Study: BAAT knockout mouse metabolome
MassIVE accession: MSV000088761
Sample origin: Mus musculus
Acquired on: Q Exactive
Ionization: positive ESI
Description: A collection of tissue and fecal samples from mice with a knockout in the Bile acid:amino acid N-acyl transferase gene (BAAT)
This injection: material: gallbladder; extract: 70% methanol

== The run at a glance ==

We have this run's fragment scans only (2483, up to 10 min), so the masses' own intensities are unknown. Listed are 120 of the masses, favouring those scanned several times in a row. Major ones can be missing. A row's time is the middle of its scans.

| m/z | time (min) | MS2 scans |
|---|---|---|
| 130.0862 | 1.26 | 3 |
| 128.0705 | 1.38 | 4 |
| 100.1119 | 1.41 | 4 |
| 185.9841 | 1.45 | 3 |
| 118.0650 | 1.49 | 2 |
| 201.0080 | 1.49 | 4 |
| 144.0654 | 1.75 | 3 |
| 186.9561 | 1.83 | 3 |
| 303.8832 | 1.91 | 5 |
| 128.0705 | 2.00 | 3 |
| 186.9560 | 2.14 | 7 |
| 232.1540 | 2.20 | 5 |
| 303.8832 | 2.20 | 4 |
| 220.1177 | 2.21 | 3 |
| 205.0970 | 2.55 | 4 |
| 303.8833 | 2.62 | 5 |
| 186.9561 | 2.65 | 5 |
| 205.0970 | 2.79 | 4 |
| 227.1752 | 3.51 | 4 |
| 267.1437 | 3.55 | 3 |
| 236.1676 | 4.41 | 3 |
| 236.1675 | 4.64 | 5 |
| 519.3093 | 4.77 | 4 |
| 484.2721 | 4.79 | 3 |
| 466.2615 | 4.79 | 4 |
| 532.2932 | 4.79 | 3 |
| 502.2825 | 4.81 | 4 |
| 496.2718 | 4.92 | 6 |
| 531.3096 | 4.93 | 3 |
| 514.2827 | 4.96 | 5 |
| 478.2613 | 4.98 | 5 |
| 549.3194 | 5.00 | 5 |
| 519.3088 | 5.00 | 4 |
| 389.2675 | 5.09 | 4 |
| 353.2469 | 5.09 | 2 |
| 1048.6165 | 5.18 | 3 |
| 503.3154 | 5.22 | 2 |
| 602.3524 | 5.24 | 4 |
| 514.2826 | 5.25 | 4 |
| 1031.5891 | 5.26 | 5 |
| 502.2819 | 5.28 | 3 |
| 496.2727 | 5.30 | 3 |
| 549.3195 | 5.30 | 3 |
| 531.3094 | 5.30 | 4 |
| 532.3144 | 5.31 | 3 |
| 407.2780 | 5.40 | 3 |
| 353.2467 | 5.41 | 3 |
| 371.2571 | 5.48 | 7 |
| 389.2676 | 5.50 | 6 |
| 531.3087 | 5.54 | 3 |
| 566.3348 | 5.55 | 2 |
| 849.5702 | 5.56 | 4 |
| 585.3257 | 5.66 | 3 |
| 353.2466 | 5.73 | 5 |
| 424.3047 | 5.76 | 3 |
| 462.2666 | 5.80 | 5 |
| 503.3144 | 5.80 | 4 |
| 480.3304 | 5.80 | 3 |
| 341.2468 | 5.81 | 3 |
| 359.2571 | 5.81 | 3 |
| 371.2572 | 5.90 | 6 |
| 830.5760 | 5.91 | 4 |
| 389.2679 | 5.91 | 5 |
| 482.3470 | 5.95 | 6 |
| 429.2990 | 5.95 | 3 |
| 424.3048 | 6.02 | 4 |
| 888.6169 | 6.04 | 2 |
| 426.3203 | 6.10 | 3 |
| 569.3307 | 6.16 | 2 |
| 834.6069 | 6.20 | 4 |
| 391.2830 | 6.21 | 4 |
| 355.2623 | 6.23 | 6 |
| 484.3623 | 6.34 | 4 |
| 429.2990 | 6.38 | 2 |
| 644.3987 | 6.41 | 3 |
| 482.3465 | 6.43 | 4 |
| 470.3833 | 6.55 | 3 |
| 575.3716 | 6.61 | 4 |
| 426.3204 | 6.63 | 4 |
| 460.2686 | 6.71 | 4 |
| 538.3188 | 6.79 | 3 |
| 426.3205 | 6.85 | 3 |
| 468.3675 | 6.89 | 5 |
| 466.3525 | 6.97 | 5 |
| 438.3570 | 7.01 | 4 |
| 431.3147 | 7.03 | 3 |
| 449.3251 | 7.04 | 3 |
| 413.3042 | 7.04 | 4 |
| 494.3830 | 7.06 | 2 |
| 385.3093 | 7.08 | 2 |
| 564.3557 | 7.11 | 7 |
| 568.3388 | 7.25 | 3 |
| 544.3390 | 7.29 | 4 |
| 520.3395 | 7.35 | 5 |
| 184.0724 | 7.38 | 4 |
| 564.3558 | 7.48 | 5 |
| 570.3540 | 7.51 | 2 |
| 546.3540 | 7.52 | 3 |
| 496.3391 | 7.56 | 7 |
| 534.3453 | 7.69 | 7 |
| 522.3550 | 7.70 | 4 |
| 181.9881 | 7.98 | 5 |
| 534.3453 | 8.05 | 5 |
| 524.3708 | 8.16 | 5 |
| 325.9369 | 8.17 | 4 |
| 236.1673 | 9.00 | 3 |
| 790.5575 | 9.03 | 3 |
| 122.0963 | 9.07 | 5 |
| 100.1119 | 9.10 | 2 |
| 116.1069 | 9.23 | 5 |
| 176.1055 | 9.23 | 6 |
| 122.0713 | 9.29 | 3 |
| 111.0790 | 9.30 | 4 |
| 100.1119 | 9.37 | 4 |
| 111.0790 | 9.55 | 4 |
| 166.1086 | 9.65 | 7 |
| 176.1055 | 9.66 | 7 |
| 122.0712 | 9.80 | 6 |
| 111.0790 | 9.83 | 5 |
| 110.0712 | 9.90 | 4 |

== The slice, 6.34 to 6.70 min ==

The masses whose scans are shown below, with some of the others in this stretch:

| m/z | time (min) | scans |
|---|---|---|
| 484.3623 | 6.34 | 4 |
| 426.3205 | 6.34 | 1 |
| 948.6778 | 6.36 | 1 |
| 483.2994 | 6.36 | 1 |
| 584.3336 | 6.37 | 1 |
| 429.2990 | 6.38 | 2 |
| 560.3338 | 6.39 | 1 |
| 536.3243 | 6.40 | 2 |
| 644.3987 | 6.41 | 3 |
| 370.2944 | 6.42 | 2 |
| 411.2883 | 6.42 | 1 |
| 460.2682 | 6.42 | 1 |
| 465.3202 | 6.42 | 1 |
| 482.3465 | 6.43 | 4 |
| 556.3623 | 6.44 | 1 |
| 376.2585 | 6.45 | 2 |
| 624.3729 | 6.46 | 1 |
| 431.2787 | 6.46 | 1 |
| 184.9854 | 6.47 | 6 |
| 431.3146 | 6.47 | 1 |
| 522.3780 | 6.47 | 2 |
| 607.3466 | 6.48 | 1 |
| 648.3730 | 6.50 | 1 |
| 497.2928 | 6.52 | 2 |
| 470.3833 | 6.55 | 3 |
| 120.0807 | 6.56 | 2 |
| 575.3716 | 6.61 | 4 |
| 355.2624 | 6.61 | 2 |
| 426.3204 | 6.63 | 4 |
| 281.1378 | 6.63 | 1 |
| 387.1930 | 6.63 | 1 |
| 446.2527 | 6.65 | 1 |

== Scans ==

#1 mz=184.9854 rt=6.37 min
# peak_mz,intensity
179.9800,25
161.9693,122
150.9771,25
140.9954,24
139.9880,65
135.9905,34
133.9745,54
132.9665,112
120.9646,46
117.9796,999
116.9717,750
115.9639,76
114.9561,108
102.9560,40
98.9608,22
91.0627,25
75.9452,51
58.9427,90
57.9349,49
Reads as inorganic or metal-containing ion. (p = 0.80)

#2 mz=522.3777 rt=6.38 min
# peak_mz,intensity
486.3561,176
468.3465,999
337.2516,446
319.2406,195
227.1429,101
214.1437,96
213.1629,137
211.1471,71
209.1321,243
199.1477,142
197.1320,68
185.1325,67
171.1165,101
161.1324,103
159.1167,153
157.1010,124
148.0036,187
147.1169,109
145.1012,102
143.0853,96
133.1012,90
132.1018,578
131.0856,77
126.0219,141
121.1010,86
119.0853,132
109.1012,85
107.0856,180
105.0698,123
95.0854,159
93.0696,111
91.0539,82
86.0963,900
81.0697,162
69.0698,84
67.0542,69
Leucocholic acid, CC(C)CC(NC(=O)CCC(C)C1CCC2C3C(O)CC4CC(O)CCC4(C)C3CC(O)C12C)C(=O)O or a close isomer (C30H51NO6, [M+H]+). (p = 0.91). Likely class: Steroids and steroid derivatives.
Peak formulas, by exact mass: 67.0542: C5H7+ | 69.0698: C5H9+ | 81.0697: C6H9+ | 86.0963: C5H12N+ | 91.0539: C7H7+ | 93.0696: C7H9+ | 95.0854: C7H11+ | 105.0698: C8H9+ | 107.0856: C8H11+ | 109.1012: C8H13+ | 119.0853: C9H11+ | 121.1010: C9H13+ | 131.0856: C10H11+ | 132.1018: C6H14NO2+ | 133.1012: C10H13+ | 143.0853: C11H11+ | 145.1012: C11H13+ | 147.1169: C11H15+ | 157.1010: C12H13+ | 159.1167: C12H15+ | 161.1324: C12H17+ | 171.1165: C13H15+ | 185.1325: C14H17+ | 197.1320: C15H17+ | 199.1477: C15H19+ | 209.1321: C16H17+ | 211.1471: C16H19+ | 213.1629: C16H21+ | 214.1437: C11H20NO3+ | 227.1429: C16H19O+ | 468.3465: C30H46NO3+ loss of 3 H2O | 486.3561: C30H48NO4+ loss of 2 H2O

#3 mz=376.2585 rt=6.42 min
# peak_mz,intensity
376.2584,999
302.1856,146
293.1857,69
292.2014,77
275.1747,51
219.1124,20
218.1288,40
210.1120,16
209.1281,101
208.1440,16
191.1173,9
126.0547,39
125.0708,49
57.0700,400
Likely CC(C)(C)C(=O)Nc1cc(NC(=O)C(C)(C)C)cc(NC(=O)C(C)(C)C)c1 (C21H33N3O3, [M+H]+). (p = 0.75). Likely class: Benzene and substituted derivatives.
Ranked candidates for C21H33N3O3 [M+H]+: CC(C)(C)C(=O)Nc1cc(NC(=O)C(C)(C)C)cc(NC(=O)C(C)(C)C)c1 (0.75) | something else (0.25)
Peak formulas, by exact mass: 57.0700: C4H9+ | 125.0708: C6H9N2O+ | 126.0547: C6H8NO2+ | 208.1440: C11H18N3O+ | 209.1281: C11H17N2O2+ | 218.1288: C12H16N3O+ | 219.1124: C12H15N2O2+ | 275.1747: C16H23N2O2+ | 292.2014: C16H26N3O2+ loss of C5H8O | 293.1857: C16H25N2O3+ loss of C5H9N | 302.1856: C17H24N3O2+ loss of C4H10O | 376.2584: precursor

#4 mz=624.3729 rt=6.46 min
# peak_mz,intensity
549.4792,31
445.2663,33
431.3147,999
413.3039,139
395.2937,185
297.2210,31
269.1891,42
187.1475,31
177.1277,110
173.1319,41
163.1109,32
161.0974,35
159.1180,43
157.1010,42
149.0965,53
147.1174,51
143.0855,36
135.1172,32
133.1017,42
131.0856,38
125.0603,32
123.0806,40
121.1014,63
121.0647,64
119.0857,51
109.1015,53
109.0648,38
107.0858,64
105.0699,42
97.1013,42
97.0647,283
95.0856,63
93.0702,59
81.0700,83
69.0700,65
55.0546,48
C33H54NO10+; most likely C33H50O10 as [M+NH4]+. No structure assigned. (p = 0.97). Likely class: Steroids and steroid derivatives.
Peak formulas, by exact mass: 55.0546: C4H7+ | 69.0700: C5H9+ | 81.0700: C6H9+ | 93.0702: C7H9+ | 95.0856: C7H11+ | 97.0647: C6H9O+ | 97.1013: C7H13+ | 105.0699: C8H9+ | 107.0858: C8H11+ | 109.1015: C8H13+ | 119.0857: C9H11+ | 121.0647: C8H9O+ | 121.1014: C9H13+ | 123.0806: C8H11O+ | 133.1017: C10H13+ | 147.1174: C11H15+ | 149.0965: C10H13O+ | 157.1010: C12H13+ | 173.1319: C13H17+ | 177.1277: C12H17O+ | 269.1891: C19H25O+ | 395.2937: C27H39O2+ | 413.3039: C27H41O3+ | 431.3147: C27H43O4+

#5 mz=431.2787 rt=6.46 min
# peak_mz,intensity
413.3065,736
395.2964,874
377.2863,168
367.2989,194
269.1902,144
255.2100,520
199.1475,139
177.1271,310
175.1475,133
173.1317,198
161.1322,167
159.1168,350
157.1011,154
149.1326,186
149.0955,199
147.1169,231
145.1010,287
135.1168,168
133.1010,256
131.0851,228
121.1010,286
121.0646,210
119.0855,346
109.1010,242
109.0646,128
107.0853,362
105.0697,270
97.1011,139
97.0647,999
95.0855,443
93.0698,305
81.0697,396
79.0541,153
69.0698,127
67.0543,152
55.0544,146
C24H40NaO5+; most likely C24H40O5 as [M+Na]+. No structure assigned. (p = 0.87). Likely class: Steroids and steroid derivatives.
Ranked candidates for C24H40O5 [M+Na]+: 3alpha,11beta,12beta-Trihydroxy-5beta-cholan-24-oic Acid, CC(CCC(=O)O)C1CCC2C3CCC4CC(O)CCC4(C)C3C(O)C(O)C12C (0.07) | cholic acid, CC(CCC(=O)O)C1CCC2C3C(O)CC4CC(O)CCC4(C)C3CC(O)C12C (0.04) | 1,3,12-Trihydroxycholan-24-oic acid, CC(CCC(=O)O)C1CCC2C3CCC4CC(O)CC(O)C4(C)C3CC(O)C12C (0.04) | Cygnocholic acid, CC(CCC(=O)O)C1CC(O)C2C3C(O)CC4CC(O)CCC4(C)C3CCC12C (0.04) | avicholic acid, CC(CCC(=O)O)C1C(O)CC2C3C(O)CC4CC(O)CCC4(C)C3CCC21C (0.03) | something else (0.78)
Peak formulas, by exact mass: 55.0544: C4H7+ | 67.0543: C5H7+ | 69.0698: C5H9+ | 79.0541: C6H7+ | 81.0697: C6H9+ | 93.0698: C7H9+ | 95.0855: C7H11+ | 97.0647: C6H9O+ | 97.1011: C7H13+ | 105.0697: C8H9+ | 107.0853: C8H11+ | 109.0646: C7H9O+ | 109.1010: C8H13+ | 119.0855: C9H11+ | 121.0646: C8H9O+ | 121.1010: C9H13+ | 131.0851: C10H11+ | 133.1010: C10H13+ | 135.1168: C10H15+ | 145.1010: C11H13+ | 147.1169: C11H15+ | 149.0955: C10H13O+ | 149.1326: C11H17+ | 157.1011: C12H13+ | 159.1168: C12H15+ | 161.1322: C12H17+ | 173.1317: C13H17+ | 175.1475: C13H19+ | 177.1271: C12H17O+ | 199.1475: C15H19+ | 255.2100: C19H27+

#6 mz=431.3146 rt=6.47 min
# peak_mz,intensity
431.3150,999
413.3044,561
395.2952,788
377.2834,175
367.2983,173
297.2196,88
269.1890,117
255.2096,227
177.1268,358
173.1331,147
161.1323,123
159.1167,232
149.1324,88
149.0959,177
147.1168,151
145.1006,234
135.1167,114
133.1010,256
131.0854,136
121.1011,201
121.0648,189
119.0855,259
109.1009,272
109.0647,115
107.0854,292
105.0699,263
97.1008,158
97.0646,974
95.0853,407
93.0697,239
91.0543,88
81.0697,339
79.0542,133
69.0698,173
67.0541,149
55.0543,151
Composition C27H43O4+; not identified further. (p = 1.00). Likely class: Steroids and steroid derivatives.
Peak formulas, by exact mass: 55.0543: C4H7+ | 67.0541: C5H7+ | 69.0698: C5H9+ | 79.0542: C6H7+ | 81.0697: C6H9+ | 91.0543: C7H7+ | 93.0697: C7H9+ | 95.0853: C7H11+ | 97.0646: C6H9O+ | 97.1008: C7H13+ | 105.0699: C8H9+ | 107.0854: C8H11+ | 109.0647: C7H9O+ | 109.1009: C8H13+ | 119.0855: C9H11+ | 121.0648: C8H9O+ | 121.1011: C9H13+ | 131.0854: C10H11+ | 133.1010: C10H13+ | 135.1167: C10H15+ | 145.1006: C11H13+ | 147.1168: C11H15+ | 149.0959: C10H13O+ | 149.1324: C11H17+ | 159.1167: C12H15+ | 161.1323: C12H17+ | 173.1331: C13H17+ | 177.1268: C12H17O+ | 255.2096: C19H27+ | 269.1890: C19H25O+ | 367.2983: C26H39O+ loss of CH2O2 + H2O | 377.2834: C27H37O+ loss of 3 H2O | 395.2952: C27H39O2+ loss of 2 H2O | 413.3044: C27H41O3+ loss of H2O | 431.3150: precursor

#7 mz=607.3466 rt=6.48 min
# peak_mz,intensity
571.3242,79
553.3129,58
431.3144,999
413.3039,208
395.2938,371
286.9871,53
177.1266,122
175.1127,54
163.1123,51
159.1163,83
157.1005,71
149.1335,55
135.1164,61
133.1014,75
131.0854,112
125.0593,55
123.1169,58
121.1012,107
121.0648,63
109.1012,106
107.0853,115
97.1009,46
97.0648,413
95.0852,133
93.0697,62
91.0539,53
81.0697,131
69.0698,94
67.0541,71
Appears at about the same time as scan 4, and the two masses fit one molecule, C33H50O10, as [M+NH4]+ there and [M+H]+ here. That would make the ion C33H51O10+.
Peak formulas, by exact mass: 67.0541: C5H7+ | 69.0698: C5H9+ | 81.0697: C6H9+ | 91.0539: C7H7+ | 93.0697: C7H9+ | 95.0852: C7H11+ | 97.0648: C6H9O+ | 97.1009: C7H13+ | 107.0853: C8H11+ | 109.1012: C8H13+ | 121.0648: C8H9O+ | 121.1012: C9H13+ | 123.1169: C9H15+ | 125.0593: C7H9O2+ | 131.0854: C10H11+ | 133.1014: C10H13+ | 135.1164: C10H15+ | 157.1005: C12H13+ | 159.1163: C12H15+ | 163.1123: C11H15O+ | 177.1266: C12H17O+ | 395.2938: C27H39O2+ | 413.3039: C27H41O3+ | 431.3144: C27H43O4+ | 553.3129: C33H45O7+ loss of 3 H2O | 571.3242: C33H47O8+ loss of 2 H2O

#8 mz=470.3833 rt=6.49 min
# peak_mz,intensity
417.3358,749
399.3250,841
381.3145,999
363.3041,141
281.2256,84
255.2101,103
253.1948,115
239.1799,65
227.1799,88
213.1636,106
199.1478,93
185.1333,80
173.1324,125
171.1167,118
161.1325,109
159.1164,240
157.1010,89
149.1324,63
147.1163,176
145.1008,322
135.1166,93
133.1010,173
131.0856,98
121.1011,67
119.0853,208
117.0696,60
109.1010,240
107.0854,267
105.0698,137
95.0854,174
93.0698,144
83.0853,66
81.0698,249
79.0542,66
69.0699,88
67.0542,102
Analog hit: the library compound | CCC1C(O)C2C(CC(O)C3(C)C(C(C)CC(C)C(=O)O)CCC23)C2(C)CCC(O)CC12 | [M+NH4]+ | delta +2.0157 | +H2. 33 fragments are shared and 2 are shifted. Likely C27H48O5, observed as [M+NH4]+. The scaffold is a hypothesis.
Peak formulas, by exact mass: 67.0542: C5H7+ | 69.0699: C5H9+ | 79.0542: C6H7+ | 81.0698: C6H9+ | 83.0853: C6H11+ | 93.0698: C7H9+ | 95.0854: C7H11+ | 105.0698: C8H9+ | 107.0854: C8H11+ | 109.1010: C8H13+ | 119.0853: C9H11+ | 121.1011: C9H13+ | 131.0856: C10H11+ | 133.1010: C10H13+ | 135.1166: C10H15+ | 145.1008: C11H13+ | 147.1163: C11H15+ | 149.1324: C11H17+ | 157.1010: C12H13+ | 159.1164: C12H15+ | 161.1325: C12H17+ | 171.1167: C13H15+ | 173.1324: C13H17+ | 199.1478: C15H19+ | 213.1636: C16H21+ | 227.1799: C17H23+ | 253.1948: C19H25+ | 255.2101: C19H27+ | 399.3250: C27H43O2+ | 417.3358: C27H45O3+ loss of 2 H2O + NH3

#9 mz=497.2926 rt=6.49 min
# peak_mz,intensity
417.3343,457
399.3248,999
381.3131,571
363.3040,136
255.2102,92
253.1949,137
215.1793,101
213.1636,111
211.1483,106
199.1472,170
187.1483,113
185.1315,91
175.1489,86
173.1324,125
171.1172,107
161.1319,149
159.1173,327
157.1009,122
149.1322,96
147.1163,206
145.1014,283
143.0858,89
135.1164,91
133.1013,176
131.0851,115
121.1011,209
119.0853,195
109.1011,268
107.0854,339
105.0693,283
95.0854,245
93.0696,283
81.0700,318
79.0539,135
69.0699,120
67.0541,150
Composition C27H45O6S+; not identified further. (p = 1.00). Likely class: Steroids and steroid derivatives.
Peak formulas, by exact mass: 67.0541: C5H7+ | 69.0699: C5H9+ | 79.0539: C6H7+ | 81.0700: C6H9+ | 93.0696: C7H9+ | 95.0854: C7H11+ | 105.0693: C8H9+ | 107.0854: C8H11+ | 109.1011: C8H13+ | 119.0853: C9H11+ | 121.1011: C9H13+ | 131.0851: C10H11+ | 133.1013: C10H13+ | 135.1164: C10H15+ | 143.0858: C11H11+ | 145.1014: C11H13+ | 147.1163: C11H15+ | 149.1322: C11H17+ | 157.1009: C12H13+ | 159.1173: C12H15+ | 161.1319: C12H17+ | 171.1172: C13H15+ | 173.1324: C13H17+ | 175.1489: C13H19+ | 185.1315: C14H17+ | 187.1483: C14H19+ | 199.1472: C15H19+ | 211.1483: C16H19+ | 213.1636: C16H21+ | 215.1793: C16H23+ | 253.1949: C19H25+ | 255.2102: C19H27+ | 399.3248: C27H43O2+ loss of H2O4S | 417.3343: C27H45O3+ loss of SO3

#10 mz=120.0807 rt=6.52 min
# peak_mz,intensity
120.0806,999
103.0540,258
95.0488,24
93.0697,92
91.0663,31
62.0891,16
Composition C8H10N+; not identified further. May be an in-source fragment. (p = 1.00).
Peak formulas, by exact mass: 93.0697: C7H9+ loss of HCN | 103.0540: C8H7+ loss of NH3 | 120.0806: precursor

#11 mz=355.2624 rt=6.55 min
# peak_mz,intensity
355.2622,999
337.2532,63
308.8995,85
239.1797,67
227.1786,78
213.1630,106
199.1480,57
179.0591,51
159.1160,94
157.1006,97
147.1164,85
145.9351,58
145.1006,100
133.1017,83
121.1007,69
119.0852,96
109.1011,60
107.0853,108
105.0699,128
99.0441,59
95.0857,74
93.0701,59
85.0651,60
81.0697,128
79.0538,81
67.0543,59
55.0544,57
Composition C24H35O2+; not identified further. (p = 1.00). Likely class: Steroids and steroid derivatives. May be an in-source fragment.
Peak formulas, by exact mass: 55.0544: C4H7+ | 67.0543: C5H7+ | 79.0538: C6H7+ | 81.0697: C6H9+ | 85.0651: C5H9O+ | 93.0701: C7H9+ | 95.0857: C7H11+ | 99.0441: C5H7O2+ | 105.0699: C8H9+ | 107.0853: C8H11+ | 109.1011: C8H13+ | 119.0852: C9H11+ | 121.1007: C9H13+ | 133.1017: C10H13+ | 145.1006: C11H13+ | 147.1164: C11H15+ | 157.1006: C12H13+ | 159.1160: C12H15+ | 199.1480: C15H19+ | 213.1630: C16H21+ | 227.1786: C17H23+ | 239.1797: C18H23+ | 337.2532: C24H33O+ loss of H2O | 355.2622: precursor

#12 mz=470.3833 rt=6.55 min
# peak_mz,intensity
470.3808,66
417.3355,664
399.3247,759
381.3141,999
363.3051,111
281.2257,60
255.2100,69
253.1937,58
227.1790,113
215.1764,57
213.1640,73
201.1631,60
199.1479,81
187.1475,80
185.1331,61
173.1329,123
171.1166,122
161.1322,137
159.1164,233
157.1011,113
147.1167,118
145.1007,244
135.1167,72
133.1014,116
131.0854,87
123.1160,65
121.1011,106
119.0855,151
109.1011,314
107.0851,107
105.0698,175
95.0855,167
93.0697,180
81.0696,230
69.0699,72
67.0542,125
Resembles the [M+NH4]+ spectrum of trihydroxycholestanoic acid (CC(CCCC(C)C1CCC2C3C(O)CC4CC(O)CCC4(C)C3CC(O)C12C)C(=O)O, m/z 468.3684); the precursor differs by +H2. 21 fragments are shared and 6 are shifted. Likely C27H48O5, observed as [M+NH4]+. The link is tentative.
Peak formulas, by exact mass: 81.0696: C6H9+ | 93.0697: C7H9+ | 95.0855: C7H11+ | 105.0698: C8H9+ | 107.0851: C8H11+ | 109.1011: C8H13+ | 119.0855: C9H11+ | 121.1011: C9H13+ | 123.1160: C9H15+ | 131.0854: C10H11+ | 133.1014: C10H13+ | 135.1167: C10H15+ | 145.1007: C11H13+ | 147.1167: C11H15+ | 157.1011: C12H13+ | 159.1164: C12H15+ | 161.1322: C12H17+ | 171.1166: C13H15+ | 173.1329: C13H17+ | 185.1331: C14H17+ | 187.1475: C14H19+ | 199.1479: C15H19+ | 201.1631: C15H21+ | 213.1640: C16H21+ | 227.1790: C17H23+ | 253.1937: C19H25+ | 255.2100: C19H27+ | 381.3141: C27H41O+ | 399.3247: C27H43O2+ | 417.3355: C27H45O3+ loss of 2 H2O + NH3 | 470.3808: precursor

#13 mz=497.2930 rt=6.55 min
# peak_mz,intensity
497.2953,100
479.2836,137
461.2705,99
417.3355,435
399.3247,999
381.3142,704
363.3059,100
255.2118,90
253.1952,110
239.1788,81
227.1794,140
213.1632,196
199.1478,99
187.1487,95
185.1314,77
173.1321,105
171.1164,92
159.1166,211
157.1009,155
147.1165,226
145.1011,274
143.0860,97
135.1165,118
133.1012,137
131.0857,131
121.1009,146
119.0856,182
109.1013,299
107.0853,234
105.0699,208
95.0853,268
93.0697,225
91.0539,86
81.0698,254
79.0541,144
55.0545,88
Composition C27H45O6S+; not identified further. (p = 1.00). Likely class: Steroids and steroid derivatives.
Peak formulas, by exact mass: 55.0545: C4H7+ | 79.0541: C6H7+ | 81.0698: C6H9+ | 91.0539: C7H7+ | 93.0697: C7H9+ | 95.0853: C7H11+ | 105.0699: C8H9+ | 107.0853: C8H11+ | 109.1013: C8H13+ | 119.0856: C9H11+ | 121.1009: C9H13+ | 131.0857: C10H11+ | 133.1012: C10H13+ | 135.1165: C10H15+ | 143.0860: C11H11+ | 145.1011: C11H13+ | 147.1165: C11H15+ | 157.1009: C12H13+ | 159.1166: C12H15+ | 171.1164: C13H15+ | 173.1321: C13H17+ | 185.1314: C14H17+ | 187.1487: C14H19+ | 199.1478: C15H19+ | 213.1632: C16H21+ | 227.1794: C17H23+ | 239.1788: C18H23+ | 253.1952: C19H25+ | 399.3247: C27H43O2+ loss of H2O4S | 417.3355: C27H45O3+ loss of SO3 | 461.2705: C27H41O4S+ loss of 2 H2O | 479.2836: C27H43O5S+ loss of H2O | 497.2953: precursor

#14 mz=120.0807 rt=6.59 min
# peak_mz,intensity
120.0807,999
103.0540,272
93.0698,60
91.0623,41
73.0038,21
Composition C8H10N+; not identified further. May be an in-source fragment. (p = 1.00).
Peak formulas, by exact mass: 93.0698: C7H9+ loss of HCN | 103.0540: C8H7+ loss of NH3 | 120.0807: precursor

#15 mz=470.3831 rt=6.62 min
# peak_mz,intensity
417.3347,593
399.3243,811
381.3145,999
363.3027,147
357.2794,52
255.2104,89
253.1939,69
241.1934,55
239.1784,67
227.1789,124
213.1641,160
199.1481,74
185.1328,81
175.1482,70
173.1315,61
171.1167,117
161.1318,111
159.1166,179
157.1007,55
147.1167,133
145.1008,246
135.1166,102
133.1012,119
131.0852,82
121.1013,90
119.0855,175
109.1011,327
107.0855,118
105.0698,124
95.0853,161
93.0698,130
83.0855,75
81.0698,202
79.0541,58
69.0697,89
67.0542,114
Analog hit: trihydroxycholestanoic acid | CC(CCCC(C)C1CCC2C3C(O)CC4CC(O)CCC4(C)C3CC(O)C12C)C(=O)O | [M+NH4]+ | delta +2.0157 | +H2. (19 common, 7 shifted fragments) So [M+NH4]+ of C27H48O5. Treat the relationship as a lead only.
Peak formulas, by exact mass: 81.0698: C6H9+ | 83.0855: C6H11+ | 93.0698: C7H9+ | 95.0853: C7H11+ | 105.0698: C8H9+ | 107.0855: C8H11+ | 109.1011: C8H13+ | 119.0855: C9H11+ | 121.1013: C9H13+ | 131.0852: C10H11+ | 133.1012: C10H13+ | 135.1166: C10H15+ | 145.1008: C11H13+ | 147.1167: C11H15+ | 157.1007: C12H13+ | 159.1166: C12H15+ | 161.1318: C12H17+ | 171.1167: C13H15+ | 173.1315: C13H17+ | 175.1482: C13H19+ | 185.1328: C14H17+ | 199.1481: C15H19+ | 213.1641: C16H21+ | 227.1789: C17H23+ | 253.1939: C19H25+ | 255.2104: C19H27+ | 381.3145: C27H41O+ | 399.3243: C27H43O2+ | 417.3347: C27H45O3+ loss of 2 H2O + NH3

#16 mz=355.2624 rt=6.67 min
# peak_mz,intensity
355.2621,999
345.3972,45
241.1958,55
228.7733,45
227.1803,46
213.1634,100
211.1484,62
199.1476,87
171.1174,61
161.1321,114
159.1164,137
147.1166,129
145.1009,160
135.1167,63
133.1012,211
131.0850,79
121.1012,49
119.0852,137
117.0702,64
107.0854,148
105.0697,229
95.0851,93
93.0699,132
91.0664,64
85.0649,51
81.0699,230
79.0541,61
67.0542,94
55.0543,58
Composition C24H35O2+; not identified further. (p = 1.00). Likely class: Steroids and steroid derivatives. May be an in-source fragment.
Peak formulas, by exact mass: 55.0543: C4H7+ | 67.0542: C5H7+ | 79.0541: C6H7+ | 81.0699: C6H9+ | 85.0649: C5H9O+ | 93.0699: C7H9+ | 95.0851: C7H11+ | 105.0697: C8H9+ | 107.0854: C8H11+ | 117.0702: C9H9+ | 119.0852: C9H11+ | 121.1012: C9H13+ | 131.0850: C10H11+ | 133.1012: C10H13+ | 135.1167: C10H15+ | 145.1009: C11H13+ | 147.1166: C11H15+ | 159.1164: C12H15+ | 161.1321: C12H17+ | 171.1174: C13H15+ | 199.1476: C15H19+ | 211.1484: C16H19+ | 213.1634: C16H21+ | 241.1958: C18H25+ | 355.2621: precursor

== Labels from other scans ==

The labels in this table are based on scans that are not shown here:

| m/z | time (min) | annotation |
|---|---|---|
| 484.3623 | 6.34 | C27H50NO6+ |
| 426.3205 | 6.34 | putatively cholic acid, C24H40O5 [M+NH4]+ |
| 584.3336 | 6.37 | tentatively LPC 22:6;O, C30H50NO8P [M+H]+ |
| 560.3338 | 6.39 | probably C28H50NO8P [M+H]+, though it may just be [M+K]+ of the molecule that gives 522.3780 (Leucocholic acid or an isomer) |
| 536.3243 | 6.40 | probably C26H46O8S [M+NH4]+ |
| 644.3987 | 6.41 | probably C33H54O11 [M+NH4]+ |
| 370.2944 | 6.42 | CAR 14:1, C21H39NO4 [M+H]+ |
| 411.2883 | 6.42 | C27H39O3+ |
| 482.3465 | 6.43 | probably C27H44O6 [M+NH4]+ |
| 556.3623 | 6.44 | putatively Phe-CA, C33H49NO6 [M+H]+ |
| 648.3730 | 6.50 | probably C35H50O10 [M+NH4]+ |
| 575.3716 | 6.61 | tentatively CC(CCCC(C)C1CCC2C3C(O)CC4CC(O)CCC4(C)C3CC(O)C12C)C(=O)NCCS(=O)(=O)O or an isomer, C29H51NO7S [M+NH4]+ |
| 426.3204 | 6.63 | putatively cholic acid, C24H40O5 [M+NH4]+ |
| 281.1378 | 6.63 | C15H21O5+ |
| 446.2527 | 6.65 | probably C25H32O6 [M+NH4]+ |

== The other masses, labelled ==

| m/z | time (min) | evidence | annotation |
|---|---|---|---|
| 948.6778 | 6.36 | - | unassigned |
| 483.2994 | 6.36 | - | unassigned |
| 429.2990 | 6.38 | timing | probably [M+H-2H2O]+ of the molecule that gives 482.3465 (C27H44O6) |
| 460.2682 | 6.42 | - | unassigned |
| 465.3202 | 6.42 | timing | probably [M+H]+ of the molecule that gives 482.3465 (C27H44O6) |
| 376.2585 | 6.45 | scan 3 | likely CC(C)(C)C(=O)Nc1cc(NC(=O)C(C)(C)C)cc(NC(=O)C(C)(C)C)c1, C21H33N3O3 [M+H]+, usually a lab contaminant |
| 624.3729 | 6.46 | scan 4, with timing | probably [M+NH4]+ of the molecule that gives 607.3466 (C33H50O10) |
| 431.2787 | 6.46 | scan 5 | probably C24H40O5 [M+Na]+ |
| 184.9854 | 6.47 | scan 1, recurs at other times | probably an inorganic or metal-containing ion (perhaps background, or a peak's tail) |
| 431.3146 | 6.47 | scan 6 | C27H43O4+ |
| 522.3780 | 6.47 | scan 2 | Leucocholic acid or an isomer, C30H51NO6 [M+H]+ |
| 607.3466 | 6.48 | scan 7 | probably C33H50O10 [M+H]+ |
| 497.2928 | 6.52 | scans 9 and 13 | C27H45O6S+ |
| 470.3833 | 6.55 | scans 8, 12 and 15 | probably C27H48O5 [M+NH4]+ |
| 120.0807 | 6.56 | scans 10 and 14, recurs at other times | C8H10N+ (perhaps background, or a peak's tail) |
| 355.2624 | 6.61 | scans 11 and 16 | C24H35O2+ |
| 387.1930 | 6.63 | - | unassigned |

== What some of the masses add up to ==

- At 6.43 min, 3 masses probably come from one molecule, C27H44O6: 482.3465 [M+NH4]+, 465.3202 [M+H]+ and 429.2990 [M+H-2H2O]+.
- At 6.48 min, 2 masses probably come from one molecule, C33H50O10: 607.3466 [M+H]+ and 624.3729 [M+NH4]+.